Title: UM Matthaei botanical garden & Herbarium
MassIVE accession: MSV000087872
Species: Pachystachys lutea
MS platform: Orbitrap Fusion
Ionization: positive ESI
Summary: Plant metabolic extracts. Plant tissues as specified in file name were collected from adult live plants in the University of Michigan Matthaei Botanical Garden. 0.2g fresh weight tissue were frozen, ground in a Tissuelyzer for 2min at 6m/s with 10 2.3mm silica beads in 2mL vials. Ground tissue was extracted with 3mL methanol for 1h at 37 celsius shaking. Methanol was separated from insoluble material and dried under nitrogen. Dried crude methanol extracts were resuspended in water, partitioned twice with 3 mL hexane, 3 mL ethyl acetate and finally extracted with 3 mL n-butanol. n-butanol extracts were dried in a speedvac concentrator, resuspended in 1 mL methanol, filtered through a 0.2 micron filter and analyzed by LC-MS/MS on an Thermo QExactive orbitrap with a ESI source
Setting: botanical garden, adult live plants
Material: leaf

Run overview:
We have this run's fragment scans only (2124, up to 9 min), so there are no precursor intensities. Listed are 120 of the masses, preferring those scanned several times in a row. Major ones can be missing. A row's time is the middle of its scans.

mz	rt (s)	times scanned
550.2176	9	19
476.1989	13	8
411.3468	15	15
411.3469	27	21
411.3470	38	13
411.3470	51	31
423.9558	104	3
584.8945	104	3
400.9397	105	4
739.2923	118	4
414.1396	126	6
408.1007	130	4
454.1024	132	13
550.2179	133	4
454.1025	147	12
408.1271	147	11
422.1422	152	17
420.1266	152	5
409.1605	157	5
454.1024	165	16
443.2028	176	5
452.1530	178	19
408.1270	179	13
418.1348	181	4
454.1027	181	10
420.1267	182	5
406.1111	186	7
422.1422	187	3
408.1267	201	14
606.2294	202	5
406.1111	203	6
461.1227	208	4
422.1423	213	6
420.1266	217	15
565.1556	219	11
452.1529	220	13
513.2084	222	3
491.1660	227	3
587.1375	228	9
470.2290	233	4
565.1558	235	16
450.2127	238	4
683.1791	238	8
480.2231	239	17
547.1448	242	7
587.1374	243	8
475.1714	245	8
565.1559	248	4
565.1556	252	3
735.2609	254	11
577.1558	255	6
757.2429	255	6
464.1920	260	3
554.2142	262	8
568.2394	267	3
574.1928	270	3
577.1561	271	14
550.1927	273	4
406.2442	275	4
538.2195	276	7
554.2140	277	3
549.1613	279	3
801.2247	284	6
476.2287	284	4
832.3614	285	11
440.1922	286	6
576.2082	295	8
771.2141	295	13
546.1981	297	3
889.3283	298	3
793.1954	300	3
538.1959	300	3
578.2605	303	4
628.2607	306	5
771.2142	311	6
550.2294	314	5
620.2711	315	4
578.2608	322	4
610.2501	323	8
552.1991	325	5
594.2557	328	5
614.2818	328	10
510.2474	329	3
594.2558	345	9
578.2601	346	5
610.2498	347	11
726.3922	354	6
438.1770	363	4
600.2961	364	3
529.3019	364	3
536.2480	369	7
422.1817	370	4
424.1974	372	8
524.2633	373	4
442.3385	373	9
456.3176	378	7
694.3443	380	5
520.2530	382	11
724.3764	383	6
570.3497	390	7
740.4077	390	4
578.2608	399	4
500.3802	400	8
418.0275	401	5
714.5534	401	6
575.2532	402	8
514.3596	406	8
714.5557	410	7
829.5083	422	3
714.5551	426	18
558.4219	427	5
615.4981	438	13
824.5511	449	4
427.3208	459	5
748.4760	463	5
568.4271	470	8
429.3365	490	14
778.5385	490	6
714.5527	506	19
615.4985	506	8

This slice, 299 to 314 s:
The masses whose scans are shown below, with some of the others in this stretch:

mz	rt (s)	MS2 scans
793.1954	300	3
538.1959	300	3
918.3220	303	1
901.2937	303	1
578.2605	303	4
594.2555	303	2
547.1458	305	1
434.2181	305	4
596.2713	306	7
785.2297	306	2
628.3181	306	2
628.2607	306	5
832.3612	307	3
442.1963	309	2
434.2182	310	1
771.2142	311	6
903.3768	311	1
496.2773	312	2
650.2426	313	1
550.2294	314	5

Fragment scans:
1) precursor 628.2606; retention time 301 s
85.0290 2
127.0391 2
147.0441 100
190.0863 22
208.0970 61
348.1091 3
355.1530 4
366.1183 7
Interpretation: Tentative composition C29H42NO14+.
Fragment ions: 366.1183 C17H20NO8+; 355.1530 C21H23O5+; 208.0970 C11H14NO3+; 190.0863 C11H12NO2+; 147.0441 C9H7O2+

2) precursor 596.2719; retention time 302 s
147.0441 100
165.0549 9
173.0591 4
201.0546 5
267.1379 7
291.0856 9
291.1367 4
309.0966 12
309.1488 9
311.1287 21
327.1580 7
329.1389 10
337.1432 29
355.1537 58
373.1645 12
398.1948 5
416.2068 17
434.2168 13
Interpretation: The ion is C29H42NO12+.
Fragment ions: 434.2168 C23H32NO7+; 416.2068 C23H30NO6+; 373.1645 C21H25O6+; 355.1537 C21H23O5+; 329.1389 C19H21O5+; 311.1287 C19H19O4+; 309.1488 C20H21O3+; 309.0966 C15H17O7+; 291.0856 C15H15O6+; 267.1379 C18H19O2+; 201.0546 C12H9O3+; 173.0591 C11H9O2+; 165.0549 C9H9O3+; 147.0441 C9H7O2+

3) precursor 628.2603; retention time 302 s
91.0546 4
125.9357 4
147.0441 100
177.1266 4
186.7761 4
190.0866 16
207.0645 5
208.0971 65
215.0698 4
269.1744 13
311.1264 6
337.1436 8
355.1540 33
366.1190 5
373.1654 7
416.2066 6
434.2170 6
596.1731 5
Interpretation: Tentative composition C29H42NO14+.
Fragment ions: 434.2170 C23H32NO7+; 416.2066 C23H30NO6+; 373.1654 C21H25O6+; 366.1190 C17H20NO8+; 355.1540 C21H23O5+; 337.1436 C21H21O4+; 269.1744 C15H25O4+; 208.0971 C11H14NO3+; 207.0645 C11H11O4+; 190.0866 C11H12NO2+; 177.1266 C12H17O+; 147.0441 C9H7O2+; 91.0546 C7H7+

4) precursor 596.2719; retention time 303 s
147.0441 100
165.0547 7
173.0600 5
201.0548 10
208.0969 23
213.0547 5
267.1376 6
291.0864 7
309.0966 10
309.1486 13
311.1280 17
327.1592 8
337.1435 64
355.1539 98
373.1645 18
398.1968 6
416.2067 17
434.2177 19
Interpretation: The ion is C29H42NO12+.
Fragment ions: 434.2177 C23H32NO7+; 416.2067 C23H30NO6+; 398.1968 C23H28NO5+; 373.1645 C21H25O6+; 355.1539 C21H23O5+; 327.1592 C20H23O4+; 311.1280 C19H19O4+; 309.1486 C20H21O3+; 309.0966 C15H17O7+; 291.0864 C15H15O6+; 267.1376 C18H19O2+; 213.0547 C13H9O3+; 208.0969 C11H14NO3+; 201.0548 C12H9O3+; 173.0600 C11H9O2+; 165.0547 C9H9O3+; 147.0441 C9H7O2+

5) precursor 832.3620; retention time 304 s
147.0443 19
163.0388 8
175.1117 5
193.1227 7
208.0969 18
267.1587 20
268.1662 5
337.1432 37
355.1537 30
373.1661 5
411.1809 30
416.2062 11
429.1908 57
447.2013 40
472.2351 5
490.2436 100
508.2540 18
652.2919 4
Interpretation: Tentative composition C38H58NO19+.
Fragment ions: 508.2540 C26H38NO9+; 490.2436 C26H36NO8+; 472.2351 C26H34NO7+; 447.2013 C24H31O8+; 429.1908 C24H29O7+; 416.2062 C23H30NO6+; 411.1809 C24H27O6+; 373.1661 C21H25O6+; 355.1537 C21H23O5+; 337.1432 C21H21O4+; 267.1587 C15H23O4+; 208.0969 C11H14NO3+; 193.1227 C12H17O2+; 175.1117 C12H15O+; 163.0388 C9H7O3+; 147.0443 C9H7O2+

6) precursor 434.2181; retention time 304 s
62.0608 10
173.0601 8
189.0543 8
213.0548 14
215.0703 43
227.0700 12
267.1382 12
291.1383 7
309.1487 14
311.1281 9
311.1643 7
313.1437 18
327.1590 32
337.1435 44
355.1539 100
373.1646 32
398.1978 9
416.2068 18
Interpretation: The ion is C23H32NO7+.
Fragment ions: 416.2068 C23H30NO6+; 398.1978 C23H28NO5+; 373.1646 C21H25O6+; 355.1539 C21H23O5+; 337.1435 C21H21O4+; 327.1590 C20H23O4+; 313.1437 C19H21O4+; 311.1643 C20H23O3+; 309.1487 C20H21O3+; 291.1383 C20H19O2+; 267.1382 C18H19O2+; 227.0700 C14H11O3+; 215.0703 C13H11O3+; 213.0548 C13H9O3+; 189.0543 C11H9O3+; 173.0601 C11H9O2+; 62.0608 C2H8NO+

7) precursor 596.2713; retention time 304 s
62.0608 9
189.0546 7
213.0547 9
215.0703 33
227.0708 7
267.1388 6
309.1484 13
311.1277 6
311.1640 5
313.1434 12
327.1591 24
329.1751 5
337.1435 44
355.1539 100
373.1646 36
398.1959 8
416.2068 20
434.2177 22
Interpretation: The ion is C29H42NO12+.
Fragment ions: 434.2177 C23H32NO7+; 416.2068 C23H30NO6+; 398.1959 C23H28NO5+; 373.1646 C21H25O6+; 355.1539 C21H23O5+; 329.1751 C20H25O4+; 327.1591 C20H23O4+; 313.1434 C19H21O4+; 311.1640 C20H23O3+; 311.1277 C19H19O4+; 309.1484 C20H21O3+; 267.1388 C18H19O2+; 227.0708 C14H11O3+; 215.0703 C13H11O3+; 213.0547 C13H9O3+; 189.0546 C11H9O3+; 62.0608 C2H8NO+

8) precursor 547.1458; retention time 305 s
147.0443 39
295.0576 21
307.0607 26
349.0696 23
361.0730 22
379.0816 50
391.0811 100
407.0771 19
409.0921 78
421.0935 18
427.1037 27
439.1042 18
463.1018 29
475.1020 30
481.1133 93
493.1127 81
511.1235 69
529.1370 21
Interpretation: C26H27O13+; most likely C26H26O13 as [M+H]+. No structure assigned. Likely class: Flavonoids.
Candidates for C26H28O14 [M+H-H2O]+, with the chance of each: Schaftoside, O=c1cc(-c2ccc(O)cc2)oc2c(C3OCC(O)C(O)C3O)c(O)c(C3OC(CO)C(O)C(O)C3O)c(O)c12 (0.09); Isoschaftoside, O=c1cc(-c2ccc(O)cc2)oc2c(C3OC(CO)C(O)C(O)C3O)c(O)c(C3OCC(O)C(O)C3O)c(O)c12 (0.04); other (0.87)
Fragment ions: 511.1235 C26H23O11+; 493.1127 C26H21O10+; 481.1133 C25H21O10+; 475.1020 C26H19O9+; 463.1018 C25H19O9+; 439.1042 C23H19O9+; 427.1037 C22H19O9+; 421.0935 C23H17O8+; 409.0921 C22H17O8+; 379.0816 C21H15O7+; 307.0607 C18H11O5+; 147.0443 C9H7O2+

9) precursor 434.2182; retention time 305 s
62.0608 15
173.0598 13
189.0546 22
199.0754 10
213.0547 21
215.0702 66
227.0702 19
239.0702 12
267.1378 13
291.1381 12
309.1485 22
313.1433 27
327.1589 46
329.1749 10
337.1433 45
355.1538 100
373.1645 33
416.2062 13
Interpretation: The ion is C23H32NO7+.
Fragment ions: 416.2062 C23H30NO6+; 373.1645 C21H25O6+; 355.1538 C21H23O5+; 337.1433 C21H21O4+; 329.1749 C20H25O4+; 327.1589 C20H23O4+; 313.1433 C19H21O4+; 309.1485 C20H21O3+; 291.1381 C20H19O2+; 267.1378 C18H19O2+; 227.0702 C14H11O3+; 215.0702 C13H11O3+; 213.0547 C13H9O3+; 199.0754 C13H11O2+; 189.0546 C11H9O3+; 173.0598 C11H9O2+; 62.0608 C2H8NO+

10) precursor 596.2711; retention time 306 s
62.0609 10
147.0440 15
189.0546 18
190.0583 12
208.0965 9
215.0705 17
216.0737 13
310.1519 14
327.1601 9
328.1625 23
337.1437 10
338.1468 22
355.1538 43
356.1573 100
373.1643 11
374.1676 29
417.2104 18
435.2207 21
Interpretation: Tentative composition C29H42NO12+.

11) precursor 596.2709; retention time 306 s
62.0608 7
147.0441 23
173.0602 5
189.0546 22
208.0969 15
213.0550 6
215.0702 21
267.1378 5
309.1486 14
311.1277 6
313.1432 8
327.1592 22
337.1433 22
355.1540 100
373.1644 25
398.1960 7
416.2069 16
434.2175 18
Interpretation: The ion is C29H42NO12+.
Fragment ions: 434.2175 C23H32NO7+; 416.2069 C23H30NO6+; 398.1960 C23H28NO5+; 373.1644 C21H25O6+; 355.1540 C21H23O5+; 327.1592 C20H23O4+; 313.1432 C19H21O4+; 311.1277 C19H19O4+; 309.1486 C20H21O3+; 267.1378 C18H19O2+; 215.0702 C13H11O3+; 213.0550 C13H9O3+; 208.0969 C11H14NO3+; 189.0546 C11H9O3+; 173.0602 C11H9O2+; 147.0441 C9H7O2+; 62.0608 C2H8NO+

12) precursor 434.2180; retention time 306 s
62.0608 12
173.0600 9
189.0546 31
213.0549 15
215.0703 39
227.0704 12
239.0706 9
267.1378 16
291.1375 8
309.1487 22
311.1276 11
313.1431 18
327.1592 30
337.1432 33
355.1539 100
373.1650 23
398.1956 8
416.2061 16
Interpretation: The ion is C23H32NO7+.
Fragment ions: 416.2061 C23H30NO6+; 398.1956 C23H28NO5+; 373.1650 C21H25O6+; 355.1539 C21H23O5+; 337.1432 C21H21O4+; 327.1592 C20H23O4+; 313.1431 C19H21O4+; 309.1487 C20H21O3+; 291.1375 C20H19O2+; 267.1378 C18H19O2+; 227.0704 C14H11O3+; 215.0703 C13H11O3+; 213.0549 C13H9O3+; 189.0546 C11H9O3+; 173.0600 C11H9O2+; 62.0608 C2H8NO+

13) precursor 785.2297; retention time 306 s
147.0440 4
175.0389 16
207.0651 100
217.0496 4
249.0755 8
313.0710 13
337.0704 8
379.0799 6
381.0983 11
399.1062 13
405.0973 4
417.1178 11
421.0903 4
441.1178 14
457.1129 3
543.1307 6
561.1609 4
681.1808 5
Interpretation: C38H41O18+; most likely C38H40O18 as [M+H]+. No structure assigned. Likely class: Flavonoids.
Fragment ions: 681.1808 C34H33O15+; 543.1307 C30H23O10+; 441.1178 C23H21O9+; 417.1178 C21H21O9+; 405.0973 C23H17O7+; 381.0983 C21H17O7+; 337.0704 C19H13O6+; 313.0710 C17H13O6+; 249.0755 C13H13O5+; 217.0496 C12H9O4+; 207.0651 C11H11O4+; 175.0389 C10H7O3+; 147.0440 C9H7O2+

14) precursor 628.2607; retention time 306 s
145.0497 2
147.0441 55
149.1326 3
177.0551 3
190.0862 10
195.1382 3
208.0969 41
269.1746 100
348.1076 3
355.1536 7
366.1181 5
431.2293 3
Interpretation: Tentative composition C29H42NO14+.
Fragment ions: 366.1181 C17H20NO8+; 355.1536 C21H23O5+; 269.1746 C15H25O4+; 208.0969 C11H14NO3+; 190.0862 C11H12NO2+; 147.0441 C9H7O2+

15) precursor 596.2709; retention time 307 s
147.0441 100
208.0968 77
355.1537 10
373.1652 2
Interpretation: The ion is C29H42NO12+.
Fragment ions: 355.1537 C21H23O5+; 208.0968 C11H14NO3+; 147.0441 C9H7O2+

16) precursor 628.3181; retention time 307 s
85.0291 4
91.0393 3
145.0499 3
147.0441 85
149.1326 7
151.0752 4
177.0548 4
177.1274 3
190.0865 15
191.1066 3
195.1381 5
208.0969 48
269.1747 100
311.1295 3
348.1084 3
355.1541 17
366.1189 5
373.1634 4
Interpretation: The ion is C27H50NO15+.
Fragment ions: 269.1747 C15H25O4+; 208.0969 C11H14NO3+; 195.1381 C12H19O2+; 190.0865 C11H12NO2+; 177.0548 C10H9O3+; 151.0752 C9H11O2+; 149.1326 C11H17+; 147.0441 C9H7O2+

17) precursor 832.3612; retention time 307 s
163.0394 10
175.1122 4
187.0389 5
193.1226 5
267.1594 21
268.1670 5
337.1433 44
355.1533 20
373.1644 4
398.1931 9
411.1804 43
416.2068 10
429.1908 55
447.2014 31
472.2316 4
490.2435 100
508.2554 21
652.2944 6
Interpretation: Tentative composition C38H58NO19+.
Fragment ions: 508.2554 C26H38NO9+; 490.2435 C26H36NO8+; 447.2014 C24H31O8+; 429.1908 C24H29O7+; 416.2068 C23H30NO6+; 411.1804 C24H27O6+; 373.1644 C21H25O6+; 355.1533 C21H23O5+; 337.1433 C21H21O4+; 267.1594 C15H23O4+; 193.1226 C12H17O2+; 187.0389 C11H7O3+; 175.1122 C12H15O+; 163.0394 C9H7O3+

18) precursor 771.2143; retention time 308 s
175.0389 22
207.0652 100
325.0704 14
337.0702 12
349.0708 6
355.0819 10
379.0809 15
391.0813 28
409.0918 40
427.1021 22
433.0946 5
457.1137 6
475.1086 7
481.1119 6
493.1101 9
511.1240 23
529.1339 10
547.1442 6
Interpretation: The ion is C37H39O18+. Likely class: Flavonoids.
Fragment ions: 547.1442 C26H27O13+; 529.1339 C26H25O12+; 511.1240 C26H23O11+; 481.1119 C25H21O10+; 475.1086 C19H23O14+; 457.1137 C23H21O10+; 427.1021 C22H19O9+; 409.0918 C22H17O8+; 391.0813 C22H15O7+; 379.0809 C21H15O7+; 355.0819 C19H15O7+; 349.0708 C20H13O6+; 337.0702 C19H13O6+; 325.0704 C18H13O6+; 207.0652 C11H11O4+; 175.0389 C10H7O3+

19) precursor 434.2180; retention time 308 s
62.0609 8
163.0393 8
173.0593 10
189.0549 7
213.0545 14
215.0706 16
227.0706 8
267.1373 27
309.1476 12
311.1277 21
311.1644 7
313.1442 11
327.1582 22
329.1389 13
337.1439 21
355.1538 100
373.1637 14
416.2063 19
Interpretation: Tentative composition C23H32NO7+.
Fragment ions: 416.2063 C23H30NO6+; 373.1637 C21H25O6+; 355.1538 C21H23O5+; 337.1439 C21H21O4+; 329.1389 C19H21O5+; 327.1582 C20H23O4+; 313.1442 C19H21O4+; 311.1644 C20H23O3+; 267.1373 C18H19O2+; 227.0706 C14H11O3+; 215.0706 C13H11O3+; 213.0545 C13H9O3+; 189.0549 C11H9O3+; 173.0593 C11H9O2+; 163.0393 C9H7O3+; 62.0609 C2H8NO+

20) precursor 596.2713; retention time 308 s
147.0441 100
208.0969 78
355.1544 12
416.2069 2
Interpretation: The ion is C29H42NO12+.
Fragment ions: 355.1544 C21H23O5+; 208.0969 C11H14NO3+; 147.0441 C9H7O2+

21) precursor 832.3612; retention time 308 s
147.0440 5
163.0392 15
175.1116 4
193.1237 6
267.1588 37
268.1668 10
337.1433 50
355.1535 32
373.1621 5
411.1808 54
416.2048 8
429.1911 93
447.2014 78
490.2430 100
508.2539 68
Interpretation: Tentative composition C38H58NO19+.
Fragment ions: 508.2539 C26H38NO9+; 490.2430 C26H36NO8+; 447.2014 C24H31O8+; 429.1911 C24H29O7+; 411.1808 C24H27O6+; 355.1535 C21H23O5+; 337.1433 C21H21O4+; 267.1588 C15H23O4+; 175.1116 C12H15O+; 163.0392 C9H7O3+; 147.0440 C9H7O2+

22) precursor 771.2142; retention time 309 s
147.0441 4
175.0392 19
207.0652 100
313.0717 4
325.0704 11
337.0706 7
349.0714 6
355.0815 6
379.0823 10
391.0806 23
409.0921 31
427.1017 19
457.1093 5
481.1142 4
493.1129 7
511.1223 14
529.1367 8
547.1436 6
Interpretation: The ion is C37H39O18+. Likely class: Flavonoids.
Fragment ions: 547.1436 C26H27O13+; 529.1367 C26H25O12+; 511.1223 C26H23O11+; 493.1129 C26H21O10+; 481.1142 C25H21O10+; 427.1017 C22H19O9+; 409.0921 C22H17O8+; 391.0806 C22H15O7+; 379.0823 C21H15O7+; 355.0815 C19H15O7+; 349.0714 C20H13O6+; 337.0706 C19H13O6+; 325.0704 C18H13O6+; 313.0717 C17H13O6+; 207.0652 C11H11O4+; 175.0392 C10H7O3+; 147.0441 C9H7O2+

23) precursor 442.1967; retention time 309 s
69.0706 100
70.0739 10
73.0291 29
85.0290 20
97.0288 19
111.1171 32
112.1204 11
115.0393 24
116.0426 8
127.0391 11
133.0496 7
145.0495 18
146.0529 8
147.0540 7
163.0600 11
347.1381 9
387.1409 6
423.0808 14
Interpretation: By mass alone: 133.0496 C5H9O4+, 127.0391 C6H7O3+, 115.0393 C5H7O3+, 111.1171 C8H15+, 97.0288 C5H5O2+, 85.0290 C4H5O2+, 73.0291 C3H5O2+, 69.0706 C5H9+. Formula: undetermined. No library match.

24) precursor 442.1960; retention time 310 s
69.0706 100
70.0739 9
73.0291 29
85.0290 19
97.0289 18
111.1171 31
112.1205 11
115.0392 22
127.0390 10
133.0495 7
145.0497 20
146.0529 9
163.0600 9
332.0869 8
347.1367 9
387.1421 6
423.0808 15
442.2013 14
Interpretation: By mass alone: 145.0497 C6H9O4+, 127.0390 C6H7O3+, 115.0392 C5H7O3+, 111.1171 C8H15+, 97.0289 C5H5O2+, 85.0290 C4H5O2+, 73.0291 C3H5O2+, 69.0706 C5H9+. Formula: undetermined. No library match.

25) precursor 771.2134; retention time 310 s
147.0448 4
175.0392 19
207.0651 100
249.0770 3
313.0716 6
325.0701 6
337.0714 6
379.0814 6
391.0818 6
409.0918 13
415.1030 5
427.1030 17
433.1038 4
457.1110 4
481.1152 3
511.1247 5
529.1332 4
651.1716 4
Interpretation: The ion is C37H39O18+. Likely class: Flavonoids.
Fragment ions: 651.1716 C33H31O14+; 511.1247 C26H23O11+; 427.1030 C22H19O9+; 415.1030 C21H19O9+; 409.0918 C22H17O8+; 391.0818 C22H15O7+; 379.0814 C21H15O7+; 337.0714 C19H13O6+; 325.0701 C18H13O6+; 313.0716 C17H13O6+; 207.0651 C11H11O4+; 175.0392 C10H7O3+

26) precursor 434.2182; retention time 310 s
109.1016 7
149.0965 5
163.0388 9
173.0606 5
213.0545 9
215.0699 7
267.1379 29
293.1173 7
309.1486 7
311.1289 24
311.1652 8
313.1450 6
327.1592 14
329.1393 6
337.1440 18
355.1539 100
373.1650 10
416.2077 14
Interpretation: Tentative composition C23H32NO7+.
Fragment ions: 416.2077 C23H30NO6+; 373.1650 C21H25O6+; 355.1539 C21H23O5+; 337.1440 C21H21O4+; 329.1393 C19H21O5+; 327.1592 C20H23O4+; 313.1450 C19H21O4+; 311.1652 C20H23O3+; 309.1486 C20H21O3+; 267.1379 C18H19O2+; 215.0699 C13H11O3+; 213.0545 C13H9O3+; 173.0606 C11H9O2+; 163.0388 C9H7O3+; 149.0965 C10H13O+; 109.1016 C8H13+

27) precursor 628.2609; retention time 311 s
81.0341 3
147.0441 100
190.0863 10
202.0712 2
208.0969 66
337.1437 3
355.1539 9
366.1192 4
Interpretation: Tentative composition C29H42NO14+.
Fragment ions: 366.1192 C17H20NO8+; 355.1539 C21H23O5+; 208.0969 C11H14NO3+; 190.0863 C11H12NO2+; 147.0441 C9H7O2+

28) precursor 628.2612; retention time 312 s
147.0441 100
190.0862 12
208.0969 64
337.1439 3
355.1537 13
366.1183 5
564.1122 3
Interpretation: Tentative composition C29H42NO14+.
Fragment ions: 366.1183 C17H20NO8+; 355.1537 C21H23O5+; 208.0969 C11H14NO3+; 190.0862 C11H12NO2+; 147.0441 C9H7O2+

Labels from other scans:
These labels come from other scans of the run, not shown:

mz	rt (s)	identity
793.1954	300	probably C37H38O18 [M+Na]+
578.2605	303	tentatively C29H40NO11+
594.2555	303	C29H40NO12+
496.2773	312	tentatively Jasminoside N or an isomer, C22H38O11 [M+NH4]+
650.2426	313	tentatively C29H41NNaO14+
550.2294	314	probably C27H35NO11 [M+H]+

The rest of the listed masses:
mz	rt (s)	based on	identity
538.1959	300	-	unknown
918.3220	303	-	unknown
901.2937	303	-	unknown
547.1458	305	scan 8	probably C26H26O13 [M+H]+
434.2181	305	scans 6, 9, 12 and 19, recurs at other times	C23H32NO7+ (perhaps background, or a peak's tail)
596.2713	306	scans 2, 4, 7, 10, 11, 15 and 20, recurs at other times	C29H42NO12+ (perhaps background, or a peak's tail)
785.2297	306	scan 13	probably C38H40O18 [M+H]+
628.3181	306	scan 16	C27H50NO15+
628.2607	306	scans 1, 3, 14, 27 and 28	tentatively C29H42NO14+
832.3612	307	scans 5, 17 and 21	tentatively C38H58NO19+
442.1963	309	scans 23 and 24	unknown
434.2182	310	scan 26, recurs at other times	tentatively C23H32NO7+ (perhaps background, or a peak's tail)
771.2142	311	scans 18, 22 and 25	C37H39O18+
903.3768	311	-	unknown